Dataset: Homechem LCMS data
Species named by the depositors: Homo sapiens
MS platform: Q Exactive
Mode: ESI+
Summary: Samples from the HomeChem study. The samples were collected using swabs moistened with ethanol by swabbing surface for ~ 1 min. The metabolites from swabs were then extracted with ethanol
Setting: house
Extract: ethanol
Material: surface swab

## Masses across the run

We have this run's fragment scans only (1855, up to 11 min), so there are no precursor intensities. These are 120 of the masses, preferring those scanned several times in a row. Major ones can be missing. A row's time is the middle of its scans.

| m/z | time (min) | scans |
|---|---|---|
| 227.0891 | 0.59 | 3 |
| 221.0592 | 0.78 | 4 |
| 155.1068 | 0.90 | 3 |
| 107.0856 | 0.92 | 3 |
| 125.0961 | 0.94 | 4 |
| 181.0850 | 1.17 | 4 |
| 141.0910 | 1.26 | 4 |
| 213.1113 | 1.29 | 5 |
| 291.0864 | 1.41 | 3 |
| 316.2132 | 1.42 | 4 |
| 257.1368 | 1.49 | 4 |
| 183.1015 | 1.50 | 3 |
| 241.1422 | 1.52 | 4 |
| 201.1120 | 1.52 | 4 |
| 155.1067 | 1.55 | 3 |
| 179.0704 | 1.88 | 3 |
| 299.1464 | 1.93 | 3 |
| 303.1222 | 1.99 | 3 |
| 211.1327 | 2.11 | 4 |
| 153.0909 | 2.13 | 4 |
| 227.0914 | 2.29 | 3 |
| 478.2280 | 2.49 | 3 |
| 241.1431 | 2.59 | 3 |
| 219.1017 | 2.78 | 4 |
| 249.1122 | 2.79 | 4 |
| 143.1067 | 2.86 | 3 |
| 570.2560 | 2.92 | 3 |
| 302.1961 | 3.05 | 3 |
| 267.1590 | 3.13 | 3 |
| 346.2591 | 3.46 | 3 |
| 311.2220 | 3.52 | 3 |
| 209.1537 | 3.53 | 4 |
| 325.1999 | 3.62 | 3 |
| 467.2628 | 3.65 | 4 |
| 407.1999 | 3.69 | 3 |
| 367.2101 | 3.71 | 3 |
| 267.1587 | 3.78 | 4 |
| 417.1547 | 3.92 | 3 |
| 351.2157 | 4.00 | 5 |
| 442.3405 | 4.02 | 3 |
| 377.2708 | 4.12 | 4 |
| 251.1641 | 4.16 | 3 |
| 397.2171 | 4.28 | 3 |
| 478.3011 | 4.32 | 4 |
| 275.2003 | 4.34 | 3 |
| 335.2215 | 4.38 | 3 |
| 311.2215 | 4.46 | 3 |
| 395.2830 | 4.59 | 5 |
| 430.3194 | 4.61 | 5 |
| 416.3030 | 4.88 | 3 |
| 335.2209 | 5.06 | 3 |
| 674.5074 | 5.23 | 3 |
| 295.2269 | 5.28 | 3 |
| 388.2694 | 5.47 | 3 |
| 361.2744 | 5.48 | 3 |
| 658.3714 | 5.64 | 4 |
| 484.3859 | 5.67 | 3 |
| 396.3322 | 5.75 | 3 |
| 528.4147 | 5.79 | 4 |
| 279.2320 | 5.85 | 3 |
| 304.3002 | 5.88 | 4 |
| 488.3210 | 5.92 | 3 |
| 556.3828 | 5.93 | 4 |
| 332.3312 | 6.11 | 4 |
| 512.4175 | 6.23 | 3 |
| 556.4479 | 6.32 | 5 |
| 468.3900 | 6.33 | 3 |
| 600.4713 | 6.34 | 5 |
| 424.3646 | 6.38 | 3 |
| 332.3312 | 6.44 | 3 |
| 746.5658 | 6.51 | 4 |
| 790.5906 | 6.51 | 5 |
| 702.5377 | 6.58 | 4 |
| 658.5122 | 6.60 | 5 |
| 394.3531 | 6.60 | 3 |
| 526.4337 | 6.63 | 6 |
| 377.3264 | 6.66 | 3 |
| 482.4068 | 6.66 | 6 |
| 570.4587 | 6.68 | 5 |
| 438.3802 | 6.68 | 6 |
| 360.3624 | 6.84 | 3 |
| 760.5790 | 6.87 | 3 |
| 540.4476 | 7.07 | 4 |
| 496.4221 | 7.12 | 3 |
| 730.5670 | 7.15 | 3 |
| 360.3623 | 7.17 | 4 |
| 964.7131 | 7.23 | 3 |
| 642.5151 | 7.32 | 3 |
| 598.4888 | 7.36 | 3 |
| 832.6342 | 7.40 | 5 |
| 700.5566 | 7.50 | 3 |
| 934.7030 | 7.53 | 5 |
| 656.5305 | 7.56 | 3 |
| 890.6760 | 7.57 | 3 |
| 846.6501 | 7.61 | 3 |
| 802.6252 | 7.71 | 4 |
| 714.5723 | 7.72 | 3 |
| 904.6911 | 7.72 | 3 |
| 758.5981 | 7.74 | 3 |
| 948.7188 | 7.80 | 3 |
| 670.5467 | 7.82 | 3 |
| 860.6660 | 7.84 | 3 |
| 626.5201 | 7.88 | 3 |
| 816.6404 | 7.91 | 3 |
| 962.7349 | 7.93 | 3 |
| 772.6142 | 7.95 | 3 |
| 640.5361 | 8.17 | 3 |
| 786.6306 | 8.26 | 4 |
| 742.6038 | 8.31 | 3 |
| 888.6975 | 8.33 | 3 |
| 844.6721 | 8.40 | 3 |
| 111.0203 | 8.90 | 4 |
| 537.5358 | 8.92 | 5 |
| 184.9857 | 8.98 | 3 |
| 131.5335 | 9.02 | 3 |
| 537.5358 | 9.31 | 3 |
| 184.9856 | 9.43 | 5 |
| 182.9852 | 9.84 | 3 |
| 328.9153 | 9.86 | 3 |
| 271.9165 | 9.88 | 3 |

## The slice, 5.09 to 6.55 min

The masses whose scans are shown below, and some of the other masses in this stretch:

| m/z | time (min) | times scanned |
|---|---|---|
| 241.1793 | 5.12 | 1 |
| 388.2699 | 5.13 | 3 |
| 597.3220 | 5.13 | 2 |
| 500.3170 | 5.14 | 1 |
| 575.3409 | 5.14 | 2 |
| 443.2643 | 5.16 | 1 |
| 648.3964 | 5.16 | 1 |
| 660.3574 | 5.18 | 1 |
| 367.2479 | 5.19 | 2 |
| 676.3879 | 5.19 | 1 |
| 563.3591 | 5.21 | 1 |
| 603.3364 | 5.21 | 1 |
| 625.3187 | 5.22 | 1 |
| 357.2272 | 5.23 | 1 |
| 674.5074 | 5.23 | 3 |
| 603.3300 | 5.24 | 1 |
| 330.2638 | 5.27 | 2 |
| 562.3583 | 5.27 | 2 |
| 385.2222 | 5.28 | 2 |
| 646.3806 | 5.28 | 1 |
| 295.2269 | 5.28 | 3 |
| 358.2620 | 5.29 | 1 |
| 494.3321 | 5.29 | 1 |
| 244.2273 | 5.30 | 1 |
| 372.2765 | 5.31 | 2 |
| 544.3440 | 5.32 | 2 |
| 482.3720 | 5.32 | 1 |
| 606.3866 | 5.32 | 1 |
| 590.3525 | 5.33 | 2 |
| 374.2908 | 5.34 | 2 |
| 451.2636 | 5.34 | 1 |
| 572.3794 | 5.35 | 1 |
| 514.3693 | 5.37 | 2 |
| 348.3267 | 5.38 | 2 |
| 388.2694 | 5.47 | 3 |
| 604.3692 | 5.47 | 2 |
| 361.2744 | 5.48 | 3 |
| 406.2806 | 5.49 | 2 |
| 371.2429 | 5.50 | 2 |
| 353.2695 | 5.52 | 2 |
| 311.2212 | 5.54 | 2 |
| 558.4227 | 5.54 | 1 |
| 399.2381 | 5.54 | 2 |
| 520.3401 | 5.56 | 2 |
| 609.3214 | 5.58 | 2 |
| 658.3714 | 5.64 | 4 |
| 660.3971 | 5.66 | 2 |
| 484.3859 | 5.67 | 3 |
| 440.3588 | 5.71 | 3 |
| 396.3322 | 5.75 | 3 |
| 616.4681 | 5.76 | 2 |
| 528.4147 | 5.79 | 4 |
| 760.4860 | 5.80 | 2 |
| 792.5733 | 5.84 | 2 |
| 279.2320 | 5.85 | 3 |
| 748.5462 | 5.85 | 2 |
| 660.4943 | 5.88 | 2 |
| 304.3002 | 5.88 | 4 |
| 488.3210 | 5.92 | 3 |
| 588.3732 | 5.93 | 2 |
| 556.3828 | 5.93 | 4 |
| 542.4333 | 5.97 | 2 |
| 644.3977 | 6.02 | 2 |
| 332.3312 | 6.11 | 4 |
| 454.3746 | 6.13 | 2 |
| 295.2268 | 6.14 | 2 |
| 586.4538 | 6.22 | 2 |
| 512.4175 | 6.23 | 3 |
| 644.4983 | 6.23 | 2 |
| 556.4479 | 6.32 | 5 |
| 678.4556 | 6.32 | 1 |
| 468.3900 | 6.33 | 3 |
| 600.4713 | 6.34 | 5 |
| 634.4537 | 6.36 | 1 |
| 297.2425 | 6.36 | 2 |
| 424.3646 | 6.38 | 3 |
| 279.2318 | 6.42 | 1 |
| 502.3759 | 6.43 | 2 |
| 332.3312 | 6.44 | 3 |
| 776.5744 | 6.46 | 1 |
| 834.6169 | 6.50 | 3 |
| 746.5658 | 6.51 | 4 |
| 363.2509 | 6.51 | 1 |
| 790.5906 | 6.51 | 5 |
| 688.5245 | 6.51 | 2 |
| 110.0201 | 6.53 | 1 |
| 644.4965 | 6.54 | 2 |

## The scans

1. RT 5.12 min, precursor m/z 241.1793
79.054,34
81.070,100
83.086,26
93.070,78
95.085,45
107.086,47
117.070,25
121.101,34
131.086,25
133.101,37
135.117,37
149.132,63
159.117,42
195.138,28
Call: Precursor loses C2H6O to 195.138. A weak lead: FA 12:2;O ethyl ester, C14H24O3, [M+H]+. Confidence 0.58.

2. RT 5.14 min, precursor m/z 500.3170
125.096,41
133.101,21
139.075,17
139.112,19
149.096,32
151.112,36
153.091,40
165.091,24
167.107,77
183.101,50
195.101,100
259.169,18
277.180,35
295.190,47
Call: Small ions: 151.112 C10H15O+, 149.096 C10H13O+, 139.112 C9H15O+, 133.101 C10H13+, 125.096 C8H13O+. No formula scored well. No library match.

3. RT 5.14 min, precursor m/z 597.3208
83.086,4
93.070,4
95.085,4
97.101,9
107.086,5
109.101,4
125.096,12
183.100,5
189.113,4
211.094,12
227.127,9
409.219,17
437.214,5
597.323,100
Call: Peaks explained: 409.219 C20H34NaO7+, 227.127 C12H19O4+, 211.094 C9H16NaO4+, 125.096 C8H13O+. Tentative composition C29H50NaO11+.

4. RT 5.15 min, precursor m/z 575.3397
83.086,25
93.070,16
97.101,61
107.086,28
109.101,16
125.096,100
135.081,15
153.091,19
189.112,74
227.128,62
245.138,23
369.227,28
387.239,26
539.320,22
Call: Precursor loses 2 H2O to 539.320. Fragments: 227.128 C12H19O4+, 189.112 C9H17O4+, 125.096 C8H13O+. Tentative composition C29H51O11+.

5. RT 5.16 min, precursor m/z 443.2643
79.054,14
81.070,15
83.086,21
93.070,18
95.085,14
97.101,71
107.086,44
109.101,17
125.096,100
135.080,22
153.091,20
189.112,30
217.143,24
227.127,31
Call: Formula candidates: C23H39O8+, score 0.83. If C23H39O8+: assigned ions: 125.096 C8H13O+, 107.086 C8H11+, 97.101 C7H13+. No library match. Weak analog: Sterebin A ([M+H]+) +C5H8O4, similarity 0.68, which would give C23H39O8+.

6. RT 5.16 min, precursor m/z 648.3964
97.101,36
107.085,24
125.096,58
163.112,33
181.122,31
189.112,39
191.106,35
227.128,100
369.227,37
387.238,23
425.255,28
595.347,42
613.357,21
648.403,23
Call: Ion C32H58NO12+, likely [M+NH4]+ of C32H54O12; structure open. Confidence 0.90.

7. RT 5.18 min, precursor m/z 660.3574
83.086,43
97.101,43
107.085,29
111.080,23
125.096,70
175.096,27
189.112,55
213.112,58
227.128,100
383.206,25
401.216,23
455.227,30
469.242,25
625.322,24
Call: Precursor loses H2O + NH3 to 625.322. Small ions: 125.096 C8H13O+, 111.080 C7H11O+, 107.085 C8H11+, 97.101 C7H13+, 83.086 C6H11+. Formula candidates: C32H54NO13+, score 0.25. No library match.

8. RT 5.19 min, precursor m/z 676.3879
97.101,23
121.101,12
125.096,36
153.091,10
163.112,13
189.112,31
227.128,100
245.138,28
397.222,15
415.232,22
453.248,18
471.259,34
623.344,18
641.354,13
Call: Tentative composition C33H58NO13+. Another ion of the same compound would help confirm this. Confidence 0.54.

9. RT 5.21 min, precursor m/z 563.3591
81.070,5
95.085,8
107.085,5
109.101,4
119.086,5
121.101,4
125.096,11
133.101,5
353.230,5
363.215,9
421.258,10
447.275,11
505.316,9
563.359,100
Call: Tentative composition C32H51O8+. This scan alone may not settle the call. Confidence 0.65.

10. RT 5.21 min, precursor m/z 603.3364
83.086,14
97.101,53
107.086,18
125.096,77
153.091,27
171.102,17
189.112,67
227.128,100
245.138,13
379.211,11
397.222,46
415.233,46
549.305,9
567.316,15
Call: Precursor loses 2 H2O to 567.316. Peaks explained: 227.128 C12H19O4+, 189.112 C9H17O4+, 125.096 C8H13O+. Tentative composition C30H51O12+.

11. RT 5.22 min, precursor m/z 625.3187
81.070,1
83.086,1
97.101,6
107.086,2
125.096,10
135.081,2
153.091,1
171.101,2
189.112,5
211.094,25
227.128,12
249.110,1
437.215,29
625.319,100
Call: Peaks explained: 437.215 C21H34NaO8+, 227.128 C12H19O4+, 211.094 C9H16NaO4+. Tentative composition C30H50NaO12+.

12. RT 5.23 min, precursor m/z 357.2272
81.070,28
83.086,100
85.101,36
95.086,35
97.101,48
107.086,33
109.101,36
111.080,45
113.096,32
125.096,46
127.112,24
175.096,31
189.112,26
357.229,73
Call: Formula candidates: C19H33O6+, score 0.90. The first would be C19H32O6 as [M+H]+. If C19H33O6+: assigned product ions: 125.096 C8H13O+, 111.080 C7H11O+, 109.101 C8H13+, 97.101 C7H13+, 85.101 C6H13+, 83.086 C6H11+. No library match.

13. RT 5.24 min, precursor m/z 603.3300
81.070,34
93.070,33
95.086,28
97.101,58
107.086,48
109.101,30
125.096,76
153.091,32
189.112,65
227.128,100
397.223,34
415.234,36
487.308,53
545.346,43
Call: Small ions: 125.096 C8H13O+, 107.086 C8H11+, 97.101 C7H13+, 93.070 C7H9+, 81.070 C6H9+. No formula scored well. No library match.

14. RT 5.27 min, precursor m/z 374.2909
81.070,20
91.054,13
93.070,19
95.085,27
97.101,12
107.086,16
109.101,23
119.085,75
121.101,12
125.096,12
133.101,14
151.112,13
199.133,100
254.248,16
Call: Fragment formulas: 199.133 C11H19O3+, 119.085 C9H11+, 109.101 C8H13+, 95.085 C7H11+, 93.070 C7H9+, 81.070 C6H9+. Tentative composition C20H40NO5+. Confidence 0.72.

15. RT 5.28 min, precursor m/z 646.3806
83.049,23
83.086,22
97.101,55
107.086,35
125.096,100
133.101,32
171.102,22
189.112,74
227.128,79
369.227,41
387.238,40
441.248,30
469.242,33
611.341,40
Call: Tentative composition C32H56NO12+. Another ion of the same compound would help confirm this. Confidence 0.79.

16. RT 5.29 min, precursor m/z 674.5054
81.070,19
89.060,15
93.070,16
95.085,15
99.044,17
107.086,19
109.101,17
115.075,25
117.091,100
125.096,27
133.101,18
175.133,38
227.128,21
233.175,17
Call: Tentatively PPG (11), CC(O)COC(C)COC(C)COC(C)COC(C)COC(C)COC(C)COC(C)COC(C)COC(C)COC(C)CO (C33H68O12, [M+NH4]+). Confidence 0.65. Class: Organooxygen compounds. This scan alone may not settle the call.
Candidates for C33H68O12 [M+NH4]+, with the chance of each:
0.65 PPG (11), CC(O)COC(C)COC(C)COC(C)COC(C)COC(C)COC(C)COC(C)COC(C)COC(C)COC(C)CO
0.35 not listed

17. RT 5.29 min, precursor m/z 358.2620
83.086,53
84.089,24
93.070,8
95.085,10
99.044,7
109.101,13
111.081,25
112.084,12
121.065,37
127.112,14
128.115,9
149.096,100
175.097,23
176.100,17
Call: Small ions: 149.096 C10H13O+, 127.112 C8H15O+, 121.065 C8H9O+, 111.081 C7H11O+, 83.086 C6H11+. No formula scored well. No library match.

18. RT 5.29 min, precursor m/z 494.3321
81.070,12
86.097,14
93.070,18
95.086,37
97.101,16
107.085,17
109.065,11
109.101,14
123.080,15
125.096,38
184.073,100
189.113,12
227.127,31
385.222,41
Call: Small ions: 125.096 C8H13O+, 107.085 C8H11+, 97.101 C7H13+, 95.086 C7H11+, 93.070 C7H9+. No formula scored well. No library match.

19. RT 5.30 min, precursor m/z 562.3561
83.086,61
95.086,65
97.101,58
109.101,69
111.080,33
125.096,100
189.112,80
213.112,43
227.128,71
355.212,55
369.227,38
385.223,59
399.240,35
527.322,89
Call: Fragment formulas: 527.322 C28H47O9+, 227.128 C12H19O4+, 189.112 C9H17O4+, 125.096 C8H13O+, 109.101 C8H13+, 95.086 C7H11+. Tentative composition C28H52NO10+.

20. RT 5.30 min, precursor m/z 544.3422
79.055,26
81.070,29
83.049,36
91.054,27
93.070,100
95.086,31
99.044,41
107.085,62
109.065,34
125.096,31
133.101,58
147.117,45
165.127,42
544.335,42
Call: Formula candidates: C35H46NO4+, score 0.73. If C35H46NO4+: fragment formulas: 133.101 C10H13+, 107.085 C8H11+, 93.070 C7H9+. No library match.

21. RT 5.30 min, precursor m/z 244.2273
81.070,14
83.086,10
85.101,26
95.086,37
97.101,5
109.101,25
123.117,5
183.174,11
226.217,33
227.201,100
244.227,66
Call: Precursor loses NH3 to 227.201, H2O to 226.217. Fragments: 227.201 C14H27O2+, 226.217 C14H28NO+, 95.086 C7H11+. [M+H]+ of C14H29NO2; a weak lead is N-lauroylethanolamine, CCCCCCCCCCCC(=O)NCCO or something close to it. Confidence 0.52. Class: Organonitrogen compounds.

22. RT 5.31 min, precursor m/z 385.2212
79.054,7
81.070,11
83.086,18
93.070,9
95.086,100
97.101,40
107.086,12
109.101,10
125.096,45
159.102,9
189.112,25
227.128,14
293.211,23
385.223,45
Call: Formula candidates: C20H33O7+, score 0.68. If C20H33O7+: peaks explained: 189.112 C9H17O4+, 125.096 C8H13O+, 97.101 C7H13+, 95.086 C7H11+. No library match.

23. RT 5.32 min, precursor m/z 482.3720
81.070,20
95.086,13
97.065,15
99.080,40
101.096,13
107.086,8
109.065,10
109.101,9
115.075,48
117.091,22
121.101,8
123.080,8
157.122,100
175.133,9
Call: Small ions: 157.122 C9H17O2+, 117.091 C6H13O2+, 115.075 C6H11O2+, 99.080 C6H11O+, 81.070 C6H9+. Formula candidates: C28H49N3NaO2+, score 0.13. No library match.

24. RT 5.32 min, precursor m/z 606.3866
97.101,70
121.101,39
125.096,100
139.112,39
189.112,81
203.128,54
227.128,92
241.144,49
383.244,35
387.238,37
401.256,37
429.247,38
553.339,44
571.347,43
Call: Assigned ions: 227.128 C12H19O4+, 125.096 C8H13O+. Tentative composition C30H56NO11+.

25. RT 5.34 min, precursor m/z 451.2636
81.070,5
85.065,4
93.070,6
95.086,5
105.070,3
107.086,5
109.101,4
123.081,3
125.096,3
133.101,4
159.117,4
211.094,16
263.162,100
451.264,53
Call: Small ions: 95.086 C7H11+, 93.070 C7H9+. No formula scored well. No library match.

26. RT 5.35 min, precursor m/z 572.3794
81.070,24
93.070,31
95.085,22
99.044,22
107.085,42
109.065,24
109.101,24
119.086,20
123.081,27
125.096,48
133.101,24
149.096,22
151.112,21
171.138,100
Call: Fragment formulas: 171.138 C10H19O2+, 125.096 C8H13O+, 123.081 C8H11O+, 109.101 C8H13+, 107.085 C8H11+, 93.070 C7H9+. Ion C30H54NO9+, likely [M+NH4]+ of C30H50O9; structure open. Confidence 0.75.

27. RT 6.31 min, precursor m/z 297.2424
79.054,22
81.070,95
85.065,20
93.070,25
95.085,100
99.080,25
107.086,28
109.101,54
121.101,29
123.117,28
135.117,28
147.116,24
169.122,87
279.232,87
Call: The ion is C18H33O3+. Confidence 1.00.

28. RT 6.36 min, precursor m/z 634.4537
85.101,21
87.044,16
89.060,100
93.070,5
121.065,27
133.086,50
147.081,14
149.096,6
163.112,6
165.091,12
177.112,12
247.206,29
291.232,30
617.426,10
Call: Assigned ions: 133.086 C6H13O3+, 89.060 C4H9O2+. Putatively Nonoxynol-9 (C33H60O10, [M+NH4]+): C(CO)OCCOCCOCCOCCOCCOCCOCCOCCOc1ccc(CCCCCCCCC)cc1. Compound class: Benzenoids > Phenol ethers.

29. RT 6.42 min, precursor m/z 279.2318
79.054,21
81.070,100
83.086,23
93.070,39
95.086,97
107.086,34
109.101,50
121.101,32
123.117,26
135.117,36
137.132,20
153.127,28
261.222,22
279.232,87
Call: Peaks explained: 109.101 C8H13+, 95.086 C7H11+, 81.070 C6H9+. The ion is C18H31O2+. Confidence 1.00. Class: Fatty Acyls.

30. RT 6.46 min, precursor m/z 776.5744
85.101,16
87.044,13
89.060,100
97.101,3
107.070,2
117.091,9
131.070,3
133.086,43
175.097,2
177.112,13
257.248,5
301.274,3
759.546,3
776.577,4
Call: Assigned ions: 177.112 C8H17O4+, 133.086 C6H13O3+, 89.060 C4H9O2+, 85.101 C6H13+. Ion C38H82NO14+, likely [M+NH4]+ of C38H78O14; structure open. Confidence 0.91. Class: Organooxygen compounds.

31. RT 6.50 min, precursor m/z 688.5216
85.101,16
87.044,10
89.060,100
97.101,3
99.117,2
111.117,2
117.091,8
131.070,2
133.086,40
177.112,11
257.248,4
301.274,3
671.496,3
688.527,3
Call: Level 3: related to the [M+NH4]+ ion of Polidocanol, CCCCCCCCCCCCOCCOCCOCCOCCOCCOCCOCCOCCOCCO, with +C4H8O2 (+88.0524 Da). 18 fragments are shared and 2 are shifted. Formula C34H70O12, [M+NH4]+. The scaffold is a hypothesis.

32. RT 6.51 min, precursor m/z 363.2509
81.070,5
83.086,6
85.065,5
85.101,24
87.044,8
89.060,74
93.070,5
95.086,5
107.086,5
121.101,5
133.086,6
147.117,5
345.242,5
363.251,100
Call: Peaks explained: 87.044 C4H7O2+, 85.101 C6H13+. Ion C22H35O4+, likely [M+H]+ of C22H34O4; structure open. Confidence 0.90.

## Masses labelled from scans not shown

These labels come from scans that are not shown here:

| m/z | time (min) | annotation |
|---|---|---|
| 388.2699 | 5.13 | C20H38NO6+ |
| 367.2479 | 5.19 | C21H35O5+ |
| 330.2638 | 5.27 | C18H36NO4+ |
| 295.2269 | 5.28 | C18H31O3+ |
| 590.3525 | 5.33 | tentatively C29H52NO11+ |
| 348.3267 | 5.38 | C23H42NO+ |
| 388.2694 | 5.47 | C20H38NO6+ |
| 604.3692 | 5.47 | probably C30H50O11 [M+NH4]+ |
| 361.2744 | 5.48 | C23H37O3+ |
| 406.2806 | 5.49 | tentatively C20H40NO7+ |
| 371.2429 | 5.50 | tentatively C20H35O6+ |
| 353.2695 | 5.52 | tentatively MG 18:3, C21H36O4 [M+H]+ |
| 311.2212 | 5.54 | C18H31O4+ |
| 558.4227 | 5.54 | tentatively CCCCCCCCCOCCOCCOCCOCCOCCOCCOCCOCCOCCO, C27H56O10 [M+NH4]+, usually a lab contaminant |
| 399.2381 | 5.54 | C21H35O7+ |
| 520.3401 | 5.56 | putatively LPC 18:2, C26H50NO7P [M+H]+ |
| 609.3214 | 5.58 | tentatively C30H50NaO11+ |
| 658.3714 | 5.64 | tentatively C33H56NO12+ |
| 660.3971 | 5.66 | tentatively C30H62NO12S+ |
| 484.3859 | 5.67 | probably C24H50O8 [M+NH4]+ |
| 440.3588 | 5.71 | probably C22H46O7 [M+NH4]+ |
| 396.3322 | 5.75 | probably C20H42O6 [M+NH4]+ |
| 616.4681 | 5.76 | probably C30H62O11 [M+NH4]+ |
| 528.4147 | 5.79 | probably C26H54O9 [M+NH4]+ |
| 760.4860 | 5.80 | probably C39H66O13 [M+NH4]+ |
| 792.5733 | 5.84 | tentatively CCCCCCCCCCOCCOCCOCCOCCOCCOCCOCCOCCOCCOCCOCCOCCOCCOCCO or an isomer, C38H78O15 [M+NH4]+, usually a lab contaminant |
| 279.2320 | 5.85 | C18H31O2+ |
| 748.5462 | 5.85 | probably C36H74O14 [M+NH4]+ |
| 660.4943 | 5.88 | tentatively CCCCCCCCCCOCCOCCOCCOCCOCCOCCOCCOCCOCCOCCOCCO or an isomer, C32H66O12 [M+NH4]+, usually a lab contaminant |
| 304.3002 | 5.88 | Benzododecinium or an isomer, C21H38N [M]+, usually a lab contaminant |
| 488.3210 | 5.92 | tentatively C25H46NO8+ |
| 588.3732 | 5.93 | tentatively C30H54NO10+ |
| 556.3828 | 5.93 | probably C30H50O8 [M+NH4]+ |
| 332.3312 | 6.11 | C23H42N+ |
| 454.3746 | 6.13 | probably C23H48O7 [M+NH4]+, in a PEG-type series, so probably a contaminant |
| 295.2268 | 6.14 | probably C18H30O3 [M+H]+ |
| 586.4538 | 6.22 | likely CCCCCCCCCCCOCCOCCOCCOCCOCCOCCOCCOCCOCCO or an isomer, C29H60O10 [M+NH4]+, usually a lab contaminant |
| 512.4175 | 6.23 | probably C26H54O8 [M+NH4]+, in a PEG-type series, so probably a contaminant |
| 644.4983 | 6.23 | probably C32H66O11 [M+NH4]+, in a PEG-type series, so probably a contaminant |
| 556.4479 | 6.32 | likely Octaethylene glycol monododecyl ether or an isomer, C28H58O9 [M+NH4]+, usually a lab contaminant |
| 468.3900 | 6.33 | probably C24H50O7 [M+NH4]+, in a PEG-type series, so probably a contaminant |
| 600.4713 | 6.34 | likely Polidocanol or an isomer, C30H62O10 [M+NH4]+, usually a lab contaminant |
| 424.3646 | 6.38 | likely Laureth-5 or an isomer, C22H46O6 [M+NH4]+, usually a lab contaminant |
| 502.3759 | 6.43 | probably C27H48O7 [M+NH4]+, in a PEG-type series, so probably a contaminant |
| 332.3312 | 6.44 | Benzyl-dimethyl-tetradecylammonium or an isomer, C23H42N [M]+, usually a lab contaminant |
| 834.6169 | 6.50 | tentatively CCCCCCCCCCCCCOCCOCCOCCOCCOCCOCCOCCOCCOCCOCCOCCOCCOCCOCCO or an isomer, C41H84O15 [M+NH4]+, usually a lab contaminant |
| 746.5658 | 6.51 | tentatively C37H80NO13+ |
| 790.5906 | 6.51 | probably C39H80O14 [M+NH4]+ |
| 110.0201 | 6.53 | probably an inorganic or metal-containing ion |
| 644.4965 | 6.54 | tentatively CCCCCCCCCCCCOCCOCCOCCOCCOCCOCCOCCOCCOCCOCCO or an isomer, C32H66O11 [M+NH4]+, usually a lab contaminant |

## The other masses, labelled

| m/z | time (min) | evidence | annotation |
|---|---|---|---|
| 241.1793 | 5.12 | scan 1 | tentatively FA 12:2;O ethyl ester, C14H24O3 [M+H]+ |
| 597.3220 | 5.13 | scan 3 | tentatively C29H50NaO11+ |
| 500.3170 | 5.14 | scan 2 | unlabelled |
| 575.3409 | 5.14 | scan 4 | tentatively C29H51O11+ |
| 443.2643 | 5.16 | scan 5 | unlabelled |
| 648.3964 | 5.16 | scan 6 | probably C32H54O12 [M+NH4]+ |
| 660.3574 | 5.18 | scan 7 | unlabelled |
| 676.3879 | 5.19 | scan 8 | tentatively C33H58NO13+ |
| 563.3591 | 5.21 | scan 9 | tentatively C32H51O8+ |
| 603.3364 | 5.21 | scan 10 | tentatively C30H51O12+ |
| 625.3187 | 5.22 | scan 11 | tentatively C30H50NaO12+ |
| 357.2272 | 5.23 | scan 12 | unlabelled |
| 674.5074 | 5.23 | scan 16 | tentatively PPG (11), C33H68O12 [M+NH4]+, usually a lab contaminant |
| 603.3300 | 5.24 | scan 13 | unlabelled |
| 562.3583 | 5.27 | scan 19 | tentatively C28H52NO10+ |
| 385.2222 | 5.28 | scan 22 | unlabelled |
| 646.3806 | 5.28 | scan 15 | tentatively C32H56NO12+ |
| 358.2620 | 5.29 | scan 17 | unlabelled |
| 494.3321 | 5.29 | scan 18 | unlabelled |
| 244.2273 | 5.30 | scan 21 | tentatively N-lauroylethanolamine or an isomer, C14H29NO2 [M+H]+ |
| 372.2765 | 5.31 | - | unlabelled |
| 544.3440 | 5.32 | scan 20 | unlabelled |
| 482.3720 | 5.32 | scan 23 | unlabelled |
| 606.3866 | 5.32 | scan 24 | tentatively C30H56NO11+ |
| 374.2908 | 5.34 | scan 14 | tentatively C20H40NO5+ |
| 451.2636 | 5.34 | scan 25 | unlabelled |
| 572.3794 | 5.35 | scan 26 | probably C30H50O9 [M+NH4]+ |
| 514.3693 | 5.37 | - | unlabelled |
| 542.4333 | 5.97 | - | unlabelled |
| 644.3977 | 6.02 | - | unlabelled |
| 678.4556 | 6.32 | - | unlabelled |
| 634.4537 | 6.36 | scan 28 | putatively Nonoxynol-9, C33H60O10 [M+NH4]+, usually a lab contaminant |
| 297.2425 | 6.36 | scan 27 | C18H33O3+ |
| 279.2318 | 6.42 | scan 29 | C18H31O2+ |
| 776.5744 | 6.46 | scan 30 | probably C38H78O14 [M+NH4]+, in a PEG-type series, so probably a contaminant |
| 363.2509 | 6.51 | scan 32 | probably C22H34O4 [M+H]+ |
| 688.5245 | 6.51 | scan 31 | probably C34H70O12 [M+NH4]+, in a PEG-type series, so probably a contaminant |